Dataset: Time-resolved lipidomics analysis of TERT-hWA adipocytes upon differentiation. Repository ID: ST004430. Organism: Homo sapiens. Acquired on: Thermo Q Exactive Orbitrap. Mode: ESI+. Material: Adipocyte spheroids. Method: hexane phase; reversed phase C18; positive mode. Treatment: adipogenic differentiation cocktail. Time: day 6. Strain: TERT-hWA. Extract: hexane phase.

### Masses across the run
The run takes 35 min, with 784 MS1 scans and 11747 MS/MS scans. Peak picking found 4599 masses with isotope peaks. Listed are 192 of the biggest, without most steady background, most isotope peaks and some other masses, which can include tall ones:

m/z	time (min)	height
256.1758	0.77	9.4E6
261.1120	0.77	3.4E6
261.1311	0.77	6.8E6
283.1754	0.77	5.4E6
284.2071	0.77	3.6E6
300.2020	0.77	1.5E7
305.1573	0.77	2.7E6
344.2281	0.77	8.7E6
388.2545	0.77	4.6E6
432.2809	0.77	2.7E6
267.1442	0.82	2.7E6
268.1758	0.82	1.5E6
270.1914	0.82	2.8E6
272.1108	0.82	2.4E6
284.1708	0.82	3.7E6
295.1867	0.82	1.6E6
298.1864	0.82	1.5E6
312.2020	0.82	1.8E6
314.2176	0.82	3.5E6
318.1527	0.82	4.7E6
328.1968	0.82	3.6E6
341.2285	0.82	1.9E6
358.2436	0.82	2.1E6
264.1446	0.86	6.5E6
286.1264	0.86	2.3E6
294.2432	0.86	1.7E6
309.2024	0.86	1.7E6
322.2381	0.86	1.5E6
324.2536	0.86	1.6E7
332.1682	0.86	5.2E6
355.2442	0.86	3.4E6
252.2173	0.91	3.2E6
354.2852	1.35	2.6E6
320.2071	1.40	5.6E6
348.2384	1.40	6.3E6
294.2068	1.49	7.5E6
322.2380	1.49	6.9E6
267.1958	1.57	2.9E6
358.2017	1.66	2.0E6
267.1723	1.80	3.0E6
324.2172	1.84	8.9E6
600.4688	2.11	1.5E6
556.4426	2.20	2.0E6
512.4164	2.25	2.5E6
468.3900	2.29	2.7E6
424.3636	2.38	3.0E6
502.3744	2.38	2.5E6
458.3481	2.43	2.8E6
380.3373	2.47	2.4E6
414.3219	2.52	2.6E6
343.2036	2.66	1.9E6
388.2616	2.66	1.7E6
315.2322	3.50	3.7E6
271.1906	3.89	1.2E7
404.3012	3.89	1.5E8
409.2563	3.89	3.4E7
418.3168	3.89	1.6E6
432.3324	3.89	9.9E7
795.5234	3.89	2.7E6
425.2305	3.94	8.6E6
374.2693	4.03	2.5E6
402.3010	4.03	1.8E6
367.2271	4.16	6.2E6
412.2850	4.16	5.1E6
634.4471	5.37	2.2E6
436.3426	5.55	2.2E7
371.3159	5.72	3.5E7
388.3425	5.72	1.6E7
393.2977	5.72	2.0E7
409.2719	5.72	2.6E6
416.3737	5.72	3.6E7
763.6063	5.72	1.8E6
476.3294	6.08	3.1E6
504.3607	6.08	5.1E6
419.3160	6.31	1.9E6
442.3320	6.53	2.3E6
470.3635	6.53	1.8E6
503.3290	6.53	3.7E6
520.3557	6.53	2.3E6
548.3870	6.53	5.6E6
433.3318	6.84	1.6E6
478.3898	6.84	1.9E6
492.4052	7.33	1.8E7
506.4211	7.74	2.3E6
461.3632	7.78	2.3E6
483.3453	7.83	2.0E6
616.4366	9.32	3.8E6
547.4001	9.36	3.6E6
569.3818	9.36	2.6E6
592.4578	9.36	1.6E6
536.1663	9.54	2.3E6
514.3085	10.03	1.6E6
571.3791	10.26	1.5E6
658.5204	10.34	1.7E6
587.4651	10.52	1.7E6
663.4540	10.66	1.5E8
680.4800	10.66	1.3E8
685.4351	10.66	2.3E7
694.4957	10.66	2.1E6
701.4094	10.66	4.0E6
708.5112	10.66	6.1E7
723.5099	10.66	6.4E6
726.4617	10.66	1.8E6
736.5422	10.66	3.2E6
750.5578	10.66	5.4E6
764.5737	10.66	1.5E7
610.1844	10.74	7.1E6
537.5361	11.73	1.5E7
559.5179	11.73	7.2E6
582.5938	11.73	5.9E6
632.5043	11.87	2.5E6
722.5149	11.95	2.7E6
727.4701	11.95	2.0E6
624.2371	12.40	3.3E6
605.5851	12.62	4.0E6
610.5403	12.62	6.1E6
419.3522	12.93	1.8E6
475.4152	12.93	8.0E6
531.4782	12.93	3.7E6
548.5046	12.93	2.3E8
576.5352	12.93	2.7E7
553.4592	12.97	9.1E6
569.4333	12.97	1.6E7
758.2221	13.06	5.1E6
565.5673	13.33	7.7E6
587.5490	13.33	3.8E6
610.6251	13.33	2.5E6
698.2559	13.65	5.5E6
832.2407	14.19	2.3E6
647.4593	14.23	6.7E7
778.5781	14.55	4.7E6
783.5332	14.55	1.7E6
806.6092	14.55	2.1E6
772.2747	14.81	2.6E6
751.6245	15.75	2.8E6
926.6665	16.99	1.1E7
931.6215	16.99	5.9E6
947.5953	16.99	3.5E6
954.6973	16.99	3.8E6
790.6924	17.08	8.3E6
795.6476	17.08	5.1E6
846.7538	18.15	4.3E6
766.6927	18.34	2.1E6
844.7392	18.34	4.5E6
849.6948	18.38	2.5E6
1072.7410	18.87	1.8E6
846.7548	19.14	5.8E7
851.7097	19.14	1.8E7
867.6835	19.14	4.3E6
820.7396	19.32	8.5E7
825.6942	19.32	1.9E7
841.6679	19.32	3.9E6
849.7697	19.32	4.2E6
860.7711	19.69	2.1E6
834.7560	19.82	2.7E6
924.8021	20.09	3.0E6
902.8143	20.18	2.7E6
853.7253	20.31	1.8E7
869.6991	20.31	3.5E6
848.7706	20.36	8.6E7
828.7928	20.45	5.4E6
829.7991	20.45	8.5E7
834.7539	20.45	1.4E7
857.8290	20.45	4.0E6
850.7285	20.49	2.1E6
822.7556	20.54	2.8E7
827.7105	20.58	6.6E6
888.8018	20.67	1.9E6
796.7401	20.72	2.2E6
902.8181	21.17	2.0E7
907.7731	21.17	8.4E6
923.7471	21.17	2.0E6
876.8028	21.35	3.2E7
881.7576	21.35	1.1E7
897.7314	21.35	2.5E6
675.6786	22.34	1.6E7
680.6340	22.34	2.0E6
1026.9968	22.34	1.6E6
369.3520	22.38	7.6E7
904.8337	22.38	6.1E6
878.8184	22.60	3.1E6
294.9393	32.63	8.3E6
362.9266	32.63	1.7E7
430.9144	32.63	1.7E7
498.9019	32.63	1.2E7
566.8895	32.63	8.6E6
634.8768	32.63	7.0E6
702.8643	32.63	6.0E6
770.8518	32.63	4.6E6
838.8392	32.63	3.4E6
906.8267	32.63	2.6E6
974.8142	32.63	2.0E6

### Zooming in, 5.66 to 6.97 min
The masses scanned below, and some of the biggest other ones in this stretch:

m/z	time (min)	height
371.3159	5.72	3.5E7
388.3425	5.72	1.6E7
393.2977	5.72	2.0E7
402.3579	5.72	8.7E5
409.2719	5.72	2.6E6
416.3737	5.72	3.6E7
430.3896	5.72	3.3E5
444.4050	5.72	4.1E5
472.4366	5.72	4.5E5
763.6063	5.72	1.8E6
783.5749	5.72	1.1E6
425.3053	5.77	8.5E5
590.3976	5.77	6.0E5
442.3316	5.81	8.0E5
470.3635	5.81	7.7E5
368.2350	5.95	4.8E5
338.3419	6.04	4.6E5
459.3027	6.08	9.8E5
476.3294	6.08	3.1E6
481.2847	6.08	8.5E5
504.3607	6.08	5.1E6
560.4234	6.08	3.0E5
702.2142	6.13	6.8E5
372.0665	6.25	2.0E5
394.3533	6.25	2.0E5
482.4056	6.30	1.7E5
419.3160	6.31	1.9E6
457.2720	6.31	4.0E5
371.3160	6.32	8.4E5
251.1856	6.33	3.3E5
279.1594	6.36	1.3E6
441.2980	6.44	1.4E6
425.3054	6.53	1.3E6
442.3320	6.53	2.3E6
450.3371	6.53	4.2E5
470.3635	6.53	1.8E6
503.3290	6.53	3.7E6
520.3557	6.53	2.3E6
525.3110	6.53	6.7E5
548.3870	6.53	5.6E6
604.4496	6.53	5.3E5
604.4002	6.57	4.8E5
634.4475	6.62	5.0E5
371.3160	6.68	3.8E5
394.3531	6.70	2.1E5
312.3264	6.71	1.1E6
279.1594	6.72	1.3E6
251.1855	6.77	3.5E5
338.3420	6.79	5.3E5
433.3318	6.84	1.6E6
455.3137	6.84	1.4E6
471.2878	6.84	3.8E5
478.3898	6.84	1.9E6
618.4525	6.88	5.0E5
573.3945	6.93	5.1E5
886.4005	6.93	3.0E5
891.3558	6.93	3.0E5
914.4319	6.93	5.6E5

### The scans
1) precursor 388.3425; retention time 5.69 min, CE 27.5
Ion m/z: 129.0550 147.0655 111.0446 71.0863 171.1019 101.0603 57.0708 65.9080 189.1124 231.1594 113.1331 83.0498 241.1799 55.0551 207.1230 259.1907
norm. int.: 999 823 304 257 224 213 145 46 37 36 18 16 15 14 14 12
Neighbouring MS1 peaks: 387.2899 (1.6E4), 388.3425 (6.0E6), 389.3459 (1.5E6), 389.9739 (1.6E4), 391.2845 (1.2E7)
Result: Ion formula C22H46NO4+; adduct and structure open. Estimated probability 1.00. Class: Fatty Acyls.
Peaks: 57.0708: C4H9+ | 71.0863: C5H11+ | 101.0603: C5H9O2+ | 111.0446: C6H7O2+ | 129.0550: C6H9O3+ | 147.0655: C6H11O4+ | 171.1019: C9H15O3+

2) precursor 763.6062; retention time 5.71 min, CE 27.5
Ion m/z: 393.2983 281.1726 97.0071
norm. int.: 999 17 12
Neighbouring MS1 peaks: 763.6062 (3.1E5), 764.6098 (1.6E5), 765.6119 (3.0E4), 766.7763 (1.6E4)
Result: Elutes with scan 1, and together they fit one molecule, C22H42O4, as [M+NH4]+ there and [2M+Na]+ here. So this ion is probably C44H84NaO8+.
Peaks: 393.2983: C22H42NaO4+

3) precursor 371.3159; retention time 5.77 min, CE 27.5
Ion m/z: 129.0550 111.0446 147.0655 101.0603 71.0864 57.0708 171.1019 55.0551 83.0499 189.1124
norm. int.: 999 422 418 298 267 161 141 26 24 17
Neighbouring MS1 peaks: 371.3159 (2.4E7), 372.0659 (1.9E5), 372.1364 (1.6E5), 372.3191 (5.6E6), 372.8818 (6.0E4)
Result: Elutes with scan 1, and together they fit one molecule, C22H42O4, as [M+NH4]+ there and [M+H]+ here. C22H42O4, seen as [M+H]+. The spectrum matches Di(2-ethylhexyl) adipate, CCCCC(CC)COC(=O)CCCCC(=O)OCC(CC)CCCC (MSI level 2). Compound class: Lipids and lipid-like molecules > Fatty Acyls.
Peaks: 55.0551: C4H7+ | 57.0708: C4H9+ | 71.0864: C5H11+ | 83.0499: C5H7O+ | 101.0603: C5H9O2+ | 111.0446: C6H7O2+ | 129.0550: C6H9O3+ | 147.0655: C6H11O4+

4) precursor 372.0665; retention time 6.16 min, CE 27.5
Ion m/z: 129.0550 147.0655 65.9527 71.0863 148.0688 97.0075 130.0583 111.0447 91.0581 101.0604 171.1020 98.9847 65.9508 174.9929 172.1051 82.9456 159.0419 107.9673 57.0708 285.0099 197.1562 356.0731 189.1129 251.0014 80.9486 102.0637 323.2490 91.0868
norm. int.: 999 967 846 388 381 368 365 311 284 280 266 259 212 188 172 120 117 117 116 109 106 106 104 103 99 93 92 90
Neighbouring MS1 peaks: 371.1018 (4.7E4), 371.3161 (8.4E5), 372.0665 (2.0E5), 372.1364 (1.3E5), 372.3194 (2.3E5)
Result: Small ions: 171.1020 C9H15O3+, 129.0550 C6H9O3+, 111.0447 C6H7O2+, 101.0604 C5H9O2+, 91.0868 C3H11N2O+, 71.0863 C5H11+. The spectrum may be mixed.

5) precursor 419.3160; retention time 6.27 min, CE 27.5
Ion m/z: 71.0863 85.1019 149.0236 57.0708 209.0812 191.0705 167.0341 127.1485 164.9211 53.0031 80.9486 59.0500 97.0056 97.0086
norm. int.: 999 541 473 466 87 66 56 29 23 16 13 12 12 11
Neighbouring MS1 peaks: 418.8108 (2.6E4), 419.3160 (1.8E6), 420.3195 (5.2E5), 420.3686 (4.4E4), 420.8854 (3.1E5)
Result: Best formula C26H42O4 as [M+H]+; not identified further.
Peaks: 57.0708: C4H9+ | 71.0863: C5H11+ | 85.1019: C6H13+ | 149.0236: C8H5O3+ | 167.0341: C8H7O4+ | 191.0705: C11H11O3+ | 209.0812: C11H13O4+

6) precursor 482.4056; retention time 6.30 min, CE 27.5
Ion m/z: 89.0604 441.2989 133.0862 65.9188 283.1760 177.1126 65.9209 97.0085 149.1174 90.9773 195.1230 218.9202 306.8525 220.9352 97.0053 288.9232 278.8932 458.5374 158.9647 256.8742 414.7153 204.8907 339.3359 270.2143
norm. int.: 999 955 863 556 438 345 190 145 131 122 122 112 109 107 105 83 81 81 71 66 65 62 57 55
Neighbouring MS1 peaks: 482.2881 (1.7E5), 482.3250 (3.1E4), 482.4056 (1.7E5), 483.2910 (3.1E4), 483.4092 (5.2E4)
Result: Likely formula C25H52O7 ([M+NH4]+, ion C25H56NO7+). Estimated probability 0.90.
Peaks: 149.1174: C7H17O3+ | 195.1230: C8H19O5+ | 283.1760: C12H27O7+
Ranked candidates for C25H52O7 [M+NH4]+: CCCCCCCCCCCCCOCCOCCOCCOCCOCCOCCO, p=0.17 | CCCCCCCCCCCC(C)OCCOCCOCCOCCOCCOCCO (in silico), p=0.04 | other, p=0.79

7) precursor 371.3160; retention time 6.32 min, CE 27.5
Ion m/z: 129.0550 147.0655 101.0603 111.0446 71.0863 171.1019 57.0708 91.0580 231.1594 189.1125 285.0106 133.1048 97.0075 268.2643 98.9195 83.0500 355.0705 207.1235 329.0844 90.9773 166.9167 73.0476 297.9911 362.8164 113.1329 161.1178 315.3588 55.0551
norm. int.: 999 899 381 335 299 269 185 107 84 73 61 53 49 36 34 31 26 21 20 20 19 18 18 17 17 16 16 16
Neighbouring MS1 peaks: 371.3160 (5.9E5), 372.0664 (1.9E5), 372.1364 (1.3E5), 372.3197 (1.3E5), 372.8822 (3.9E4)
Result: Level 3: C22H42O4 | [M+H]+ | Di(2-ethylhexyl) adipate or isomer | CCCCC(CC)COC(=O)CCCCC(=O)OCC(CC)CCCC.
Peaks: 55.0551: C4H7+ | 57.0708: C4H9+ | 71.0863: C5H11+ | 101.0603: C5H9O2+ | 111.0446: C6H7O2+ | 129.0550: C6H9O3+ | 147.0655: C6H11O4+

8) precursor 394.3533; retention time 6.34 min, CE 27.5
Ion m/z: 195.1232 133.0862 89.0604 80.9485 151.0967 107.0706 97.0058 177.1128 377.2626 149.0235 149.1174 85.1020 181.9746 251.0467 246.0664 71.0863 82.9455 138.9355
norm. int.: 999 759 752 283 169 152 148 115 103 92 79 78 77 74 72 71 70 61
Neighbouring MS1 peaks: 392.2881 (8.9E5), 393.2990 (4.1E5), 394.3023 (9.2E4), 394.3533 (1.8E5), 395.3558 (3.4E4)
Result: Likely formula C21H44O5 ([M+NH4]+, ion C21H48NO5+). Estimated probability 0.91. Class: Organooxygen compounds.
Peaks: 71.0863: C5H11+ | 85.1020: C6H13+ | 107.0706: C4H11O3+ | 149.1174: C7H17O3+ | 151.0967: C6H15O4+ | 195.1232: C8H19O5+

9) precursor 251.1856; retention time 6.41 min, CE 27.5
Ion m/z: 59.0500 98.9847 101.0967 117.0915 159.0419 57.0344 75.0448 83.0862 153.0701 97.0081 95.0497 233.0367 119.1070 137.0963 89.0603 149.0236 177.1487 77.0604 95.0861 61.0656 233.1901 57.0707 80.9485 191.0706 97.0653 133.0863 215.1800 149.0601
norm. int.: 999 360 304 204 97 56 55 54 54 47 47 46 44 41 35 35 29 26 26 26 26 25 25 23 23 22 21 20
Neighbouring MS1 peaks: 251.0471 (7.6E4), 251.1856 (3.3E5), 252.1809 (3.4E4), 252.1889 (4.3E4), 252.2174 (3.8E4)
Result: Likely formula C12H26O5 ([M+H]+, ion C12H27O5+). Estimated probability 0.98.
Peaks: 57.0344: C3H5O+ | 59.0500: C3H7O+ | 75.0448: C3H7O2+ | 83.0862: C6H11+ | 95.0497: C6H7O+ | 101.0967: C6H13O+ | 117.0915: C6H13O2+ | 119.1070: C6H15O2+ | 137.0963: C9H13O+
Ranked candidates for C12H26O5 [M+H]+: Tetrapropylene glycol, CC(O)COC(C)COC(C)COC(C)CO, p=0.31 | 1-[2-[2-(2-hydroxypropoxy)propoxy]propoxy]propan-2-ol, CC(O)COCC(C)OCC(C)OCC(C)O, p=0.06 | 3-[3-[3-(3-hydroxypropoxy)propoxy]propoxy]propan-1-ol, OCCCOCCCOCCCOCCCO, p=0.05 | CC(O)COC(C)COCC(C)OCC(C)O, p=0.03 | other, p=0.55

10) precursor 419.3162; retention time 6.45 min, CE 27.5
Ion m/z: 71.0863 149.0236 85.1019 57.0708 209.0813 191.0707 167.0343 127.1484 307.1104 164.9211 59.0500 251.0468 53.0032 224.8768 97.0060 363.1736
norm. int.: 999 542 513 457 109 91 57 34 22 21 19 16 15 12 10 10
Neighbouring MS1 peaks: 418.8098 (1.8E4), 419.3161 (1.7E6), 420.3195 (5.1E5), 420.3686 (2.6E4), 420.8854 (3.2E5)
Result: C26H43O4+ fits the precursor's mass; [M+H]+ of C26H42O4. Structure not assigned.
Peaks: 57.0708: C4H9+ | 71.0863: C5H11+ | 85.1019: C6H13+ | 149.0236: C8H5O3+ | 167.0343: C8H7O4+ | 191.0707: C11H11O3+ | 209.0813: C11H13O4+

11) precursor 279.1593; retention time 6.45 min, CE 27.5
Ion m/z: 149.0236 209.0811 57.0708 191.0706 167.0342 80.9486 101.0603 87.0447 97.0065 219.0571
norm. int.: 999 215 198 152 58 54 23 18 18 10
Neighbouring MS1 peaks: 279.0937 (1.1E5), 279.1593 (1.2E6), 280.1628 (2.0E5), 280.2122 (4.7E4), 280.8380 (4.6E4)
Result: Likely formula C16H22O4 ([M+H]+, ion C16H23O4+). Estimated probability 0.96. Class: Benzene and substituted derivatives.
Peaks: 57.0708: C4H9+ | 149.0236: C8H5O3+ | 167.0342: C8H7O4+ | 191.0706: C11H11O3+ | 209.0811: C11H13O4+
Ranked candidates for C16H22O4 [M+H]+: 2-O-pentan-2-yl 1-O-propyl benzene-1,2-dicarboxylate, CCCOC(=O)c1ccccc1C(=O)OC(C)CCC, p=0.06 | Dibutyl phthalate, CCCCOC(=O)c1ccccc1C(=O)OCCCC, p=0.04 | Diisobutyl phthalate, CC(C)COC(=O)c1ccccc1C(=O)OCC(C)C, p=0.03 | other, p=0.87

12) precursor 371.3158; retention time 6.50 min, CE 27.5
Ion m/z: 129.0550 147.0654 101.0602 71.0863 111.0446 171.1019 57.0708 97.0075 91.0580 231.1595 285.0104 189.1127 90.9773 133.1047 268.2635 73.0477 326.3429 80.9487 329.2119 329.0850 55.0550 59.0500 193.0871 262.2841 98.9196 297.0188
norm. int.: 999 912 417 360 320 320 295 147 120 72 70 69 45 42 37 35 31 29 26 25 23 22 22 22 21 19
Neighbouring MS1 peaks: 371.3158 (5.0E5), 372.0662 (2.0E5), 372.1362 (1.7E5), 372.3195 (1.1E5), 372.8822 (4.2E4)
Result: [M+H]+ of C22H42O4. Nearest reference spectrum Di(2-ethylhexyl) adipate, CCCCC(CC)COC(=O)CCCCC(=O)OCC(CC)CCCC; the fit is partial, so an isomer is as likely. Class: Lipids and lipid-like molecules / Fatty Acyls.
Peaks: 55.0550: C4H7+ | 57.0708: C4H9+ | 71.0863: C5H11+ | 101.0602: C5H9O2+ | 111.0446: C6H7O2+ | 129.0550: C6H9O3+ | 147.0654: C6H11O4+

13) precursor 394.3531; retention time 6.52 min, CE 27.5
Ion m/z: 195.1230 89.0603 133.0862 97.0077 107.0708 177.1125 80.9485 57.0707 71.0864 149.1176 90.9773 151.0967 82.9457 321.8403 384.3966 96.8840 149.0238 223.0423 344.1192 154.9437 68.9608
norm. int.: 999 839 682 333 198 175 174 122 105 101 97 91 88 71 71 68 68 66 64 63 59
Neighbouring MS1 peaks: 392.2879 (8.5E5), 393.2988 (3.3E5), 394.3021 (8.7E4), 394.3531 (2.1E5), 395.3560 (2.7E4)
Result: Likely formula C21H44O5 ([M+NH4]+, ion C21H48NO5+). Estimated probability 0.94. Class: Organooxygen compounds.
Peaks: 57.0707: C4H9+ | 71.0864: C5H11+ | 107.0708: C4H11O3+ | 149.1176: C7H17O3+ | 151.0967: C6H15O4+ | 195.1230: C8H19O5+
Ranked candidates for C21H44O5 [M+NH4]+: 2-[2-[2-(2-tridecoxyethoxy)ethoxy]ethoxy]ethanol, CCCCCCCCCCCCCOCCOCCOCCOCCO, p=0.13 | 2-[2-[2-(2-tridecan-7-yloxyethoxy)ethoxy]ethoxy]ethanol, CCCCCCC(CCCCCC)OCCOCCOCCOCCO, p=0.06 | CCCCCCCCCCCC(C)OCCOCCOCCOCCO (in silico), p=0.04 | other, p=0.77

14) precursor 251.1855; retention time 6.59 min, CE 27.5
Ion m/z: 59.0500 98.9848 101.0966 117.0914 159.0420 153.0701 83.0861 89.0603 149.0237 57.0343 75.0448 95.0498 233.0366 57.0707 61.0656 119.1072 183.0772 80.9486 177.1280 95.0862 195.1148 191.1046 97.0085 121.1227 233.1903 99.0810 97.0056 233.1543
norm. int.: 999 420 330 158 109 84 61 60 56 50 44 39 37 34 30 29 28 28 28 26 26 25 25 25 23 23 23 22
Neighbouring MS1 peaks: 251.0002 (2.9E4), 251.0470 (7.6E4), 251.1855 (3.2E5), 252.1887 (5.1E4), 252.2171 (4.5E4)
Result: Likely formula C12H26O5 ([M+H]+, ion C12H27O5+). Estimated probability 0.98. Class: Organooxygen compounds.
Peaks: 57.0343: C3H5O+ | 59.0500: C3H7O+ | 75.0448: C3H7O2+ | 83.0861: C6H11+ | 89.0603: C4H9O2+ | 101.0966: C6H13O+ | 117.0914: C6H13O2+
Ranked candidates for C12H26O5 [M+H]+: Tetrapropylene glycol, CC(O)COC(C)COC(C)COC(C)CO, p=0.31 | 1-[2-[2-(2-hydroxypropoxy)propoxy]propoxy]propan-2-ol, CC(O)COCC(C)OCC(C)OCC(C)O, p=0.06 | 3-[3-[3-(3-hydroxypropoxy)propoxy]propoxy]propan-1-ol, OCCCOCCCOCCCOCCCO, p=0.05 | CC(O)COC(C)COCC(C)OCC(C)O, p=0.03 | other, p=0.55

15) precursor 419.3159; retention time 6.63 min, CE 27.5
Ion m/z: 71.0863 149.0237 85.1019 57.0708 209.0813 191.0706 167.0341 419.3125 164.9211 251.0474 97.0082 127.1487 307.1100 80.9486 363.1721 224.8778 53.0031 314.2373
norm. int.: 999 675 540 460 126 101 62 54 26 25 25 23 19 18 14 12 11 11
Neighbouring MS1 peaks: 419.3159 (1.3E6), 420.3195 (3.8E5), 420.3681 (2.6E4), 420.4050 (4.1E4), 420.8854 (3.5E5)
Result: Formula C26H42O4 ([M+H]+), rings plus double bonds: 6. No structure assigned.
Peaks: 57.0708: C4H9+ | 71.0863: C5H11+ | 85.1019: C6H13+ | 149.0237: C8H5O3+ | 167.0341: C8H7O4+ | 191.0706: C11H11O3+ | 209.0813: C11H13O4+ | 419.3125: precursor

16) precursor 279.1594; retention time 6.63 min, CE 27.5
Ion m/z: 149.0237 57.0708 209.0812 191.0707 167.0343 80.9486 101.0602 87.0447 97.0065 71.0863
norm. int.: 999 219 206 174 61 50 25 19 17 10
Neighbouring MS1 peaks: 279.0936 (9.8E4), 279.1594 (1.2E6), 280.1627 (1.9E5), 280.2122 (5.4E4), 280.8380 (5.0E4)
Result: Likely formula C16H22O4 ([M+H]+, ion C16H23O4+). Estimated probability 0.96. Class: Benzene and substituted derivatives.
Peaks: 57.0708: C4H9+ | 149.0237: C8H5O3+ | 167.0343: C8H7O4+ | 191.0707: C11H11O3+ | 209.0812: C11H13O4+
Ranked candidates for C16H22O4 [M+H]+: 2-O-pentan-2-yl 1-O-propyl benzene-1,2-dicarboxylate, CCCOC(=O)c1ccccc1C(=O)OC(C)CCC, p=0.06 | Dibutyl phthalate, CCCCOC(=O)c1ccccc1C(=O)OCCCC, p=0.04 | Diisobutyl phthalate, CC(C)COC(=O)c1ccccc1C(=O)OCC(C)C, p=0.03 | other, p=0.87

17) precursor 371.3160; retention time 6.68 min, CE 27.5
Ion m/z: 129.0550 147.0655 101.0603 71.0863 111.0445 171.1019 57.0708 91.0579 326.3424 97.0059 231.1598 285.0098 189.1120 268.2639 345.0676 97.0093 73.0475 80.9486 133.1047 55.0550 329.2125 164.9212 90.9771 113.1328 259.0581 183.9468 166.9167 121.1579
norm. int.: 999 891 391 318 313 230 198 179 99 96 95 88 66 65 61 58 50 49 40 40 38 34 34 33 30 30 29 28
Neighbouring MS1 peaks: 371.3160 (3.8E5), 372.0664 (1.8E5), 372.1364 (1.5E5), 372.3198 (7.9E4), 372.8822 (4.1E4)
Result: Formula C22H42O4, ion [M+H]+. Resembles Di(2-ethylhexyl) adipate (C(CC)(CCCC)COC(=O)CCCCC(=O)OCC(CC)CCCC) but not peak for peak; possibly an isomer.
Peaks: 55.0550: C4H7+ | 57.0708: C4H9+ | 71.0863: C5H11+ | 101.0603: C5H9O2+ | 111.0445: C6H7O2+ | 129.0550: C6H9O3+ | 147.0655: C6H11O4+

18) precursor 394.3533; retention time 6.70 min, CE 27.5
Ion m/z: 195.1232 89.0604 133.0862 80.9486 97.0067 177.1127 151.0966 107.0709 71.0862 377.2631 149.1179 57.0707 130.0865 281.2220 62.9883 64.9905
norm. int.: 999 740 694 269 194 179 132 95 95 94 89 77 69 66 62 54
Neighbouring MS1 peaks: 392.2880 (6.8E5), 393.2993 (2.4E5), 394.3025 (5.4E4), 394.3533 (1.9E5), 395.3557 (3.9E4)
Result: Likely formula C21H44O5 ([M+NH4]+, ion C21H48NO5+). Estimated probability 0.91. Class: Organooxygen compounds.
Peaks: 57.0707: C4H9+ | 71.0862: C5H11+ | 107.0709: C4H11O3+ | 149.1179: C7H17O3+ | 151.0966: C6H15O4+ | 195.1232: C8H19O5+
Ranked candidates for C21H44O5 [M+NH4]+: 2-[2-[2-(2-tridecoxyethoxy)ethoxy]ethoxy]ethanol, CCCCCCCCCCCCCOCCOCCOCCOCCO, p=0.23 | CCCCCCCCCCCC(C)OCCOCCOCCOCCO (in silico), p=0.04 | other, p=0.73

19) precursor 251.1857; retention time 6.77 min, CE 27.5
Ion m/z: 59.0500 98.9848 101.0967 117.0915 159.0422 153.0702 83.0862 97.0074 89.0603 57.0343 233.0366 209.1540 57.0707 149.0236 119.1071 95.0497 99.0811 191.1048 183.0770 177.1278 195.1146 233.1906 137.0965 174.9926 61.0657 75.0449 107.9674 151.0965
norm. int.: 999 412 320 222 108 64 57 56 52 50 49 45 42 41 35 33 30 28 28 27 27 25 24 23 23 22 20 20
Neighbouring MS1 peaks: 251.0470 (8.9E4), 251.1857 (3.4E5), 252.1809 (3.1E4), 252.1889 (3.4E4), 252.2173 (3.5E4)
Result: Likely formula C12H26O5 ([M+H]+, ion C12H27O5+). Estimated probability 0.98. Class: Organooxygen compounds.
Peaks: 57.0343: C3H5O+ | 57.0707: C4H9+ | 59.0500: C3H7O+ | 83.0862: C6H11+ | 89.0603: C4H9O2+ | 101.0967: C6H13O+ | 117.0915: C6H13O2+
Ranked candidates for C12H26O5 [M+H]+: Tetrapropylene glycol, CC(O)COC(C)COC(C)COC(C)CO, p=0.31 | 1-[2-[2-(2-hydroxypropoxy)propoxy]propoxy]propan-2-ol, CC(O)COCC(C)OCC(C)OCC(C)O, p=0.06 | 3-[3-[3-(3-hydroxypropoxy)propoxy]propoxy]propan-1-ol, OCCCOCCCOCCCOCCCO, p=0.05 | CC(O)COC(C)COCC(C)OCC(C)O, p=0.03 | other, p=0.55

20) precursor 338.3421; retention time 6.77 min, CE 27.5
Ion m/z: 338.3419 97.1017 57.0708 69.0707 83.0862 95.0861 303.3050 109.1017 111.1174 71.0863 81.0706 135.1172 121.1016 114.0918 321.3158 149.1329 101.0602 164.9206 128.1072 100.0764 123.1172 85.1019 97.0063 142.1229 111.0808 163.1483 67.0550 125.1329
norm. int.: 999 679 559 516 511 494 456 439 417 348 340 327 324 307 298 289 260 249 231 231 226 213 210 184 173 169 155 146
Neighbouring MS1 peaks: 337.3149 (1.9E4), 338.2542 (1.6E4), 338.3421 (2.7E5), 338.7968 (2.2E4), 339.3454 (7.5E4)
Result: Ion formula C22H44NO+; adduct and structure open. Estimated probability 1.00. Class: Fatty Acyls.
Peaks: 57.0708: C4H9+ | 67.0550: C5H7+ | 69.0707: C5H9+ | 71.0863: C5H11+ | 81.0706: C6H9+ | 83.0862: C6H11+ | 85.1019: C6H13+ | 95.0861: C7H11+ | 97.1017: C7H13+ | 100.0764: C5H10NO+ | 109.1017: C8H13+ | 111.0808: C7H11O+ | 111.1174: C8H15+ | 114.0918: C6H12NO+ | 121.1016: C9H13+ | 123.1172: C9H15+ | 125.1329: C9H17+ | 128.1072: C7H14NO+ | 135.1172: C10H15+ | 142.1229: C8H16NO+ | 149.1329: C11H17+ | 163.1483: C12H19+ | 303.3050: C22H39+ | 321.3158: C22H41O+ | 338.3419: precursor

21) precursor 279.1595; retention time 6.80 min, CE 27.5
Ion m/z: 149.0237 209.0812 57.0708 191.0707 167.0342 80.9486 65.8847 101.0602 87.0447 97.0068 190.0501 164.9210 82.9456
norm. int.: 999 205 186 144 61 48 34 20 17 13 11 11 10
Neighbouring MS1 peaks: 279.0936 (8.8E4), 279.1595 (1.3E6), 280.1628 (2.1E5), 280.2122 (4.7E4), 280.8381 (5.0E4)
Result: Likely formula C16H22O4 ([M+H]+, ion C16H23O4+). Estimated probability 0.96. Class: Benzene and substituted derivatives.
Peaks: 57.0708: C4H9+ | 149.0237: C8H5O3+ | 167.0342: C8H7O4+ | 191.0707: C11H11O3+ | 209.0812: C11H13O4+
Ranked candidates for C16H22O4 [M+H]+: 2-O-pentan-2-yl 1-O-propyl benzene-1,2-dicarboxylate, CCCOC(=O)c1ccccc1C(=O)OC(C)CCC, p=0.06 | Dibutyl phthalate, CCCCOC(=O)c1ccccc1C(=O)OCCCC, p=0.04 | Diisobutyl phthalate, CC(C)COC(=O)c1ccccc1C(=O)OCC(C)C, p=0.03 | other, p=0.87

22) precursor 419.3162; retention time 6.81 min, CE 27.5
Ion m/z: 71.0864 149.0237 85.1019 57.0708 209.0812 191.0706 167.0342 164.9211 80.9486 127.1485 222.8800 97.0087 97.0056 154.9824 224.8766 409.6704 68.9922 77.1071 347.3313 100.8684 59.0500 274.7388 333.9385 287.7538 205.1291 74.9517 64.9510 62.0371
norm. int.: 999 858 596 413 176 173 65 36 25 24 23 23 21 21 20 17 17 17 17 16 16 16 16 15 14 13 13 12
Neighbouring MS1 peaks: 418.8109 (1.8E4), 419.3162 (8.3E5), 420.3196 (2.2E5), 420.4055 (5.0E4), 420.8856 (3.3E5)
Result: Ion C26H43O4+; neutral C26H42O4, RDBE 6; structure open.
Peaks: 57.0708: C4H9+ | 71.0864: C5H11+ | 85.1019: C6H13+ | 149.0237: C8H5O3+ | 167.0342: C8H7O4+ | 191.0706: C11H11O3+ | 209.0812: C11H13O4+

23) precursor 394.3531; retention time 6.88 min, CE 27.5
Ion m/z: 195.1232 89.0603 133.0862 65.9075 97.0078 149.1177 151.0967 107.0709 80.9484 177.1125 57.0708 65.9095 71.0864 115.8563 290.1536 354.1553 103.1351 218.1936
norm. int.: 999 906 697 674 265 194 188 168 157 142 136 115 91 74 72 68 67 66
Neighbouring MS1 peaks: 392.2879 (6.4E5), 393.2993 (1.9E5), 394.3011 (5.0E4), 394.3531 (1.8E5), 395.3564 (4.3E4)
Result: Likely formula C21H44O5 ([M+NH4]+, ion C21H48NO5+). Estimated probability 0.93. Class: Organooxygen compounds.
Peaks: 57.0708: C4H9+ | 71.0864: C5H11+ | 107.0709: C4H11O3+ | 149.1177: C7H17O3+ | 151.0967: C6H15O4+ | 195.1232: C8H19O5+
Ranked candidates for C21H44O5 [M+NH4]+: 2-[2-[2-(2-tridecoxyethoxy)ethoxy]ethoxy]ethanol, CCCCCCCCCCCCCOCCOCCOCCOCCO, p=0.26 | CCCCCCCCCCCC(C)OCCOCCOCCOCCO (in silico), p=0.04 | other, p=0.70

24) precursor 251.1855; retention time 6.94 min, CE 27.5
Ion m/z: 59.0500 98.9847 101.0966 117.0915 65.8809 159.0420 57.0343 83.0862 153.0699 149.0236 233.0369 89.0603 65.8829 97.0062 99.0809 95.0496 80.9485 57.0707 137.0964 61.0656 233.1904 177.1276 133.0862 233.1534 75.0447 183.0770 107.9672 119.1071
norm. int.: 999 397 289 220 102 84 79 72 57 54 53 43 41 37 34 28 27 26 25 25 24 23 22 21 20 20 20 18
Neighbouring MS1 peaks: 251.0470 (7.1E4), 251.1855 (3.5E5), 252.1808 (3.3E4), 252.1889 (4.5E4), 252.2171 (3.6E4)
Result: Likely formula C12H26O5 ([M+H]+, ion C12H27O5+). Estimated probability 0.98. Class: Organooxygen compounds.
Peaks: 57.0343: C3H5O+ | 59.0500: C3H7O+ | 83.0862: C6H11+ | 89.0603: C4H9O2+ | 101.0966: C6H13O+ | 117.0915: C6H13O2+
Ranked candidates for C12H26O5 [M+H]+: Tetrapropylene glycol, CC(O)COC(C)COC(C)COC(C)CO, p=0.31 | 1-[2-[2-(2-hydroxypropoxy)propoxy]propoxy]propan-2-ol, CC(O)COCC(C)OCC(C)OCC(C)O, p=0.06 | 3-[3-[3-(3-hydroxypropoxy)propoxy]propoxy]propan-1-ol, OCCCOCCCOCCCOCCCO, p=0.05 | CC(O)COC(C)COCC(C)OCC(C)O, p=0.03 | other, p=0.55

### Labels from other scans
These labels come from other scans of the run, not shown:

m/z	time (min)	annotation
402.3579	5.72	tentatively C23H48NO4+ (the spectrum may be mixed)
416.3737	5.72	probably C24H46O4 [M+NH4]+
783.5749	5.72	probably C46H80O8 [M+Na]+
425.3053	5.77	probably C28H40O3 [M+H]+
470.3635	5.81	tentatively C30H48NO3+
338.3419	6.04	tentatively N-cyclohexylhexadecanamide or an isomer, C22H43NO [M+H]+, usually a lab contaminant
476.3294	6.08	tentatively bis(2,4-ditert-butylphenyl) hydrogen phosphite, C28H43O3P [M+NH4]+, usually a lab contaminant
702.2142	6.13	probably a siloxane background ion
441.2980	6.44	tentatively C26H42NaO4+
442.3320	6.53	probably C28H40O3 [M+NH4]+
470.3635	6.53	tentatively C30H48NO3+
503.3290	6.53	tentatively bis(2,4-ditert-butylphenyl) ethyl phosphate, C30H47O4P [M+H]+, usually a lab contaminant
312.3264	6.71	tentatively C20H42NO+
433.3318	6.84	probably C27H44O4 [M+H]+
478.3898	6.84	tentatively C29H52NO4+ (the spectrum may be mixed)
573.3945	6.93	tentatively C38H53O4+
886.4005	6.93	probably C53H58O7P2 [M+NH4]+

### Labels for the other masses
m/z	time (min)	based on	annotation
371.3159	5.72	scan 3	putatively Di(2-ethylhexyl) adipate, C22H42O4 [M+H]+, usually a lab contaminant
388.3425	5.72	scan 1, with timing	probably [M+NH4]+ of the molecule that gives 371.3159 (putatively Di(2-ethylhexyl) adipate), usually a lab contaminant
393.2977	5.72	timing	probably [M+Na]+ of the molecule that gives 371.3159 (putatively Di(2-ethylhexyl) adipate), usually a lab contaminant
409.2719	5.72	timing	probably [M+K]+ of the molecule that gives 371.3159 (putatively Di(2-ethylhexyl) adipate), usually a lab contaminant
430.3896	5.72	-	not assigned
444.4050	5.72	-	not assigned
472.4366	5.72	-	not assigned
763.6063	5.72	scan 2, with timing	probably [2M+Na]+ of the molecule that gives 371.3159 (putatively Di(2-ethylhexyl) adipate), usually a lab contaminant
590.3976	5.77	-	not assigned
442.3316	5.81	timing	probably [M+NH4]+ of the molecule that gives 425.3053 (C28H40O3)
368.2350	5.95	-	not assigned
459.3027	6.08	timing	probably [M+H]+ of the molecule that gives 476.3294 (C28H43O3P), usually a lab contaminant
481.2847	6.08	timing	probably [M+Na]+ of the molecule that gives 476.3294 (C28H43O3P), usually a lab contaminant
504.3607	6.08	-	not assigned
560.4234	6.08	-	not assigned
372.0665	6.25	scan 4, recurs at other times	not assigned (perhaps background, or a peak's tail)
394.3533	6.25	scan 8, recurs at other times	probably C21H44O5 [M+NH4]+ (perhaps background, or a peak's tail)
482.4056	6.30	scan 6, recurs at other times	probably C25H52O7 [M+NH4]+ (perhaps background, or a peak's tail)
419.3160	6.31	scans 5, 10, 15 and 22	probably C26H42O4 [M+H]+
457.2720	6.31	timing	probably [M+K]+ of the molecule that gives 419.3160 (C26H42O4)
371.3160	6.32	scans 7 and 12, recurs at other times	tentatively Di(2-ethylhexyl) adipate or an isomer, C22H42O4 [M+H]+, usually a lab contaminant (perhaps background, or a peak's tail)
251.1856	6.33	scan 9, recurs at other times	probably C12H26O5 [M+H]+ (perhaps background, or a peak's tail)
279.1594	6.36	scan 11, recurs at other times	probably C16H22O4 [M+H]+ (perhaps background, or a peak's tail)
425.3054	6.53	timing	probably [M+H]+ of the molecule that gives 442.3320 (C28H40O3)
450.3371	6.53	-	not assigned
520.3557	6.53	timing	probably [M+NH4]+ of the molecule that gives 503.3290 (tentatively bis(2,4-ditert-butylphenyl) ethyl phosphate), usually a lab contaminant
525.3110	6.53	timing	probably [M+Na]+ of the molecule that gives 503.3290 (tentatively bis(2,4-ditert-butylphenyl) ethyl phosphate), usually a lab contaminant
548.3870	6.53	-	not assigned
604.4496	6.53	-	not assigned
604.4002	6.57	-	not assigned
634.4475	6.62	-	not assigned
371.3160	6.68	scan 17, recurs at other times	tentatively Di(2-ethylhexyl) adipate or an isomer, C22H42O4 [M+H]+, usually a lab contaminant (perhaps background, or a peak's tail)
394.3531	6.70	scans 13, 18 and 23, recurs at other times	probably C21H44O5 [M+NH4]+ (perhaps background, or a peak's tail)
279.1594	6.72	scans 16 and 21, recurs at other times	probably C16H22O4 [M+H]+ (perhaps background, or a peak's tail)
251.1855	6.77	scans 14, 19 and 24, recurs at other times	probably C12H26O5 [M+H]+ (perhaps background, or a peak's tail)
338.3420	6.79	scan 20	C22H44NO+
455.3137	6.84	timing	probably [M+Na]+ of the molecule that gives 433.3318 (C27H44O4)
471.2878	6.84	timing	probably [M+K]+ of the molecule that gives 433.3318 (C27H44O4)
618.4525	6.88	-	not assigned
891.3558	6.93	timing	probably [M+Na]+ of the molecule that gives 886.4005 (C53H58O7P2)
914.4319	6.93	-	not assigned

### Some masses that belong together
- At 5.72 min, 5 masses probably come from one molecule, putatively Di(2-ethylhexyl) adipate (C22H42O4), usually a lab contaminant: 371.3159 [M+H]+, 393.2977 [M+Na]+, 388.3425 [M+NH4]+, 409.2719 [M+K]+ and 763.6063 [2M+Na]+.
- At 5.77 min, 2 masses probably come from one molecule, C28H40O3: 425.3053 [M+H]+ and 442.3316 [M+NH4]+.
- At 6.08 min, 3 masses probably come from one molecule, tentatively bis(2,4-ditert-butylphenyl) hydrogen phosphite (C28H43O3P), usually a lab contaminant: 476.3294 [M+NH4]+, 459.3027 [M+H]+ and 481.2847 [M+Na]+.
- At 6.31 min, 2 masses probably come from one molecule, C26H42O4: 419.3160 [M+H]+ and 457.2720 [M+K]+.
- At 6.53 min, 3 masses probably come from one molecule, tentatively bis(2,4-ditert-butylphenyl) ethyl phosphate (C30H47O4P), usually a lab contaminant: 503.3290 [M+H]+, 525.3110 [M+Na]+ and 520.3557 [M+NH4]+.
- At 6.53 min, 2 masses probably come from one molecule, C28H40O3: 442.3320 [M+NH4]+ and 425.3054 [M+H]+.
- At 6.84 min, 3 masses probably come from one molecule, C27H44O4: 433.3318 [M+H]+, 455.3137 [M+Na]+ and 471.2878 [M+K]+.
- At 6.93 min, 2 masses probably come from one molecule, C53H58O7P2: 886.4005 [M+NH4]+ and 891.3558 [M+Na]+.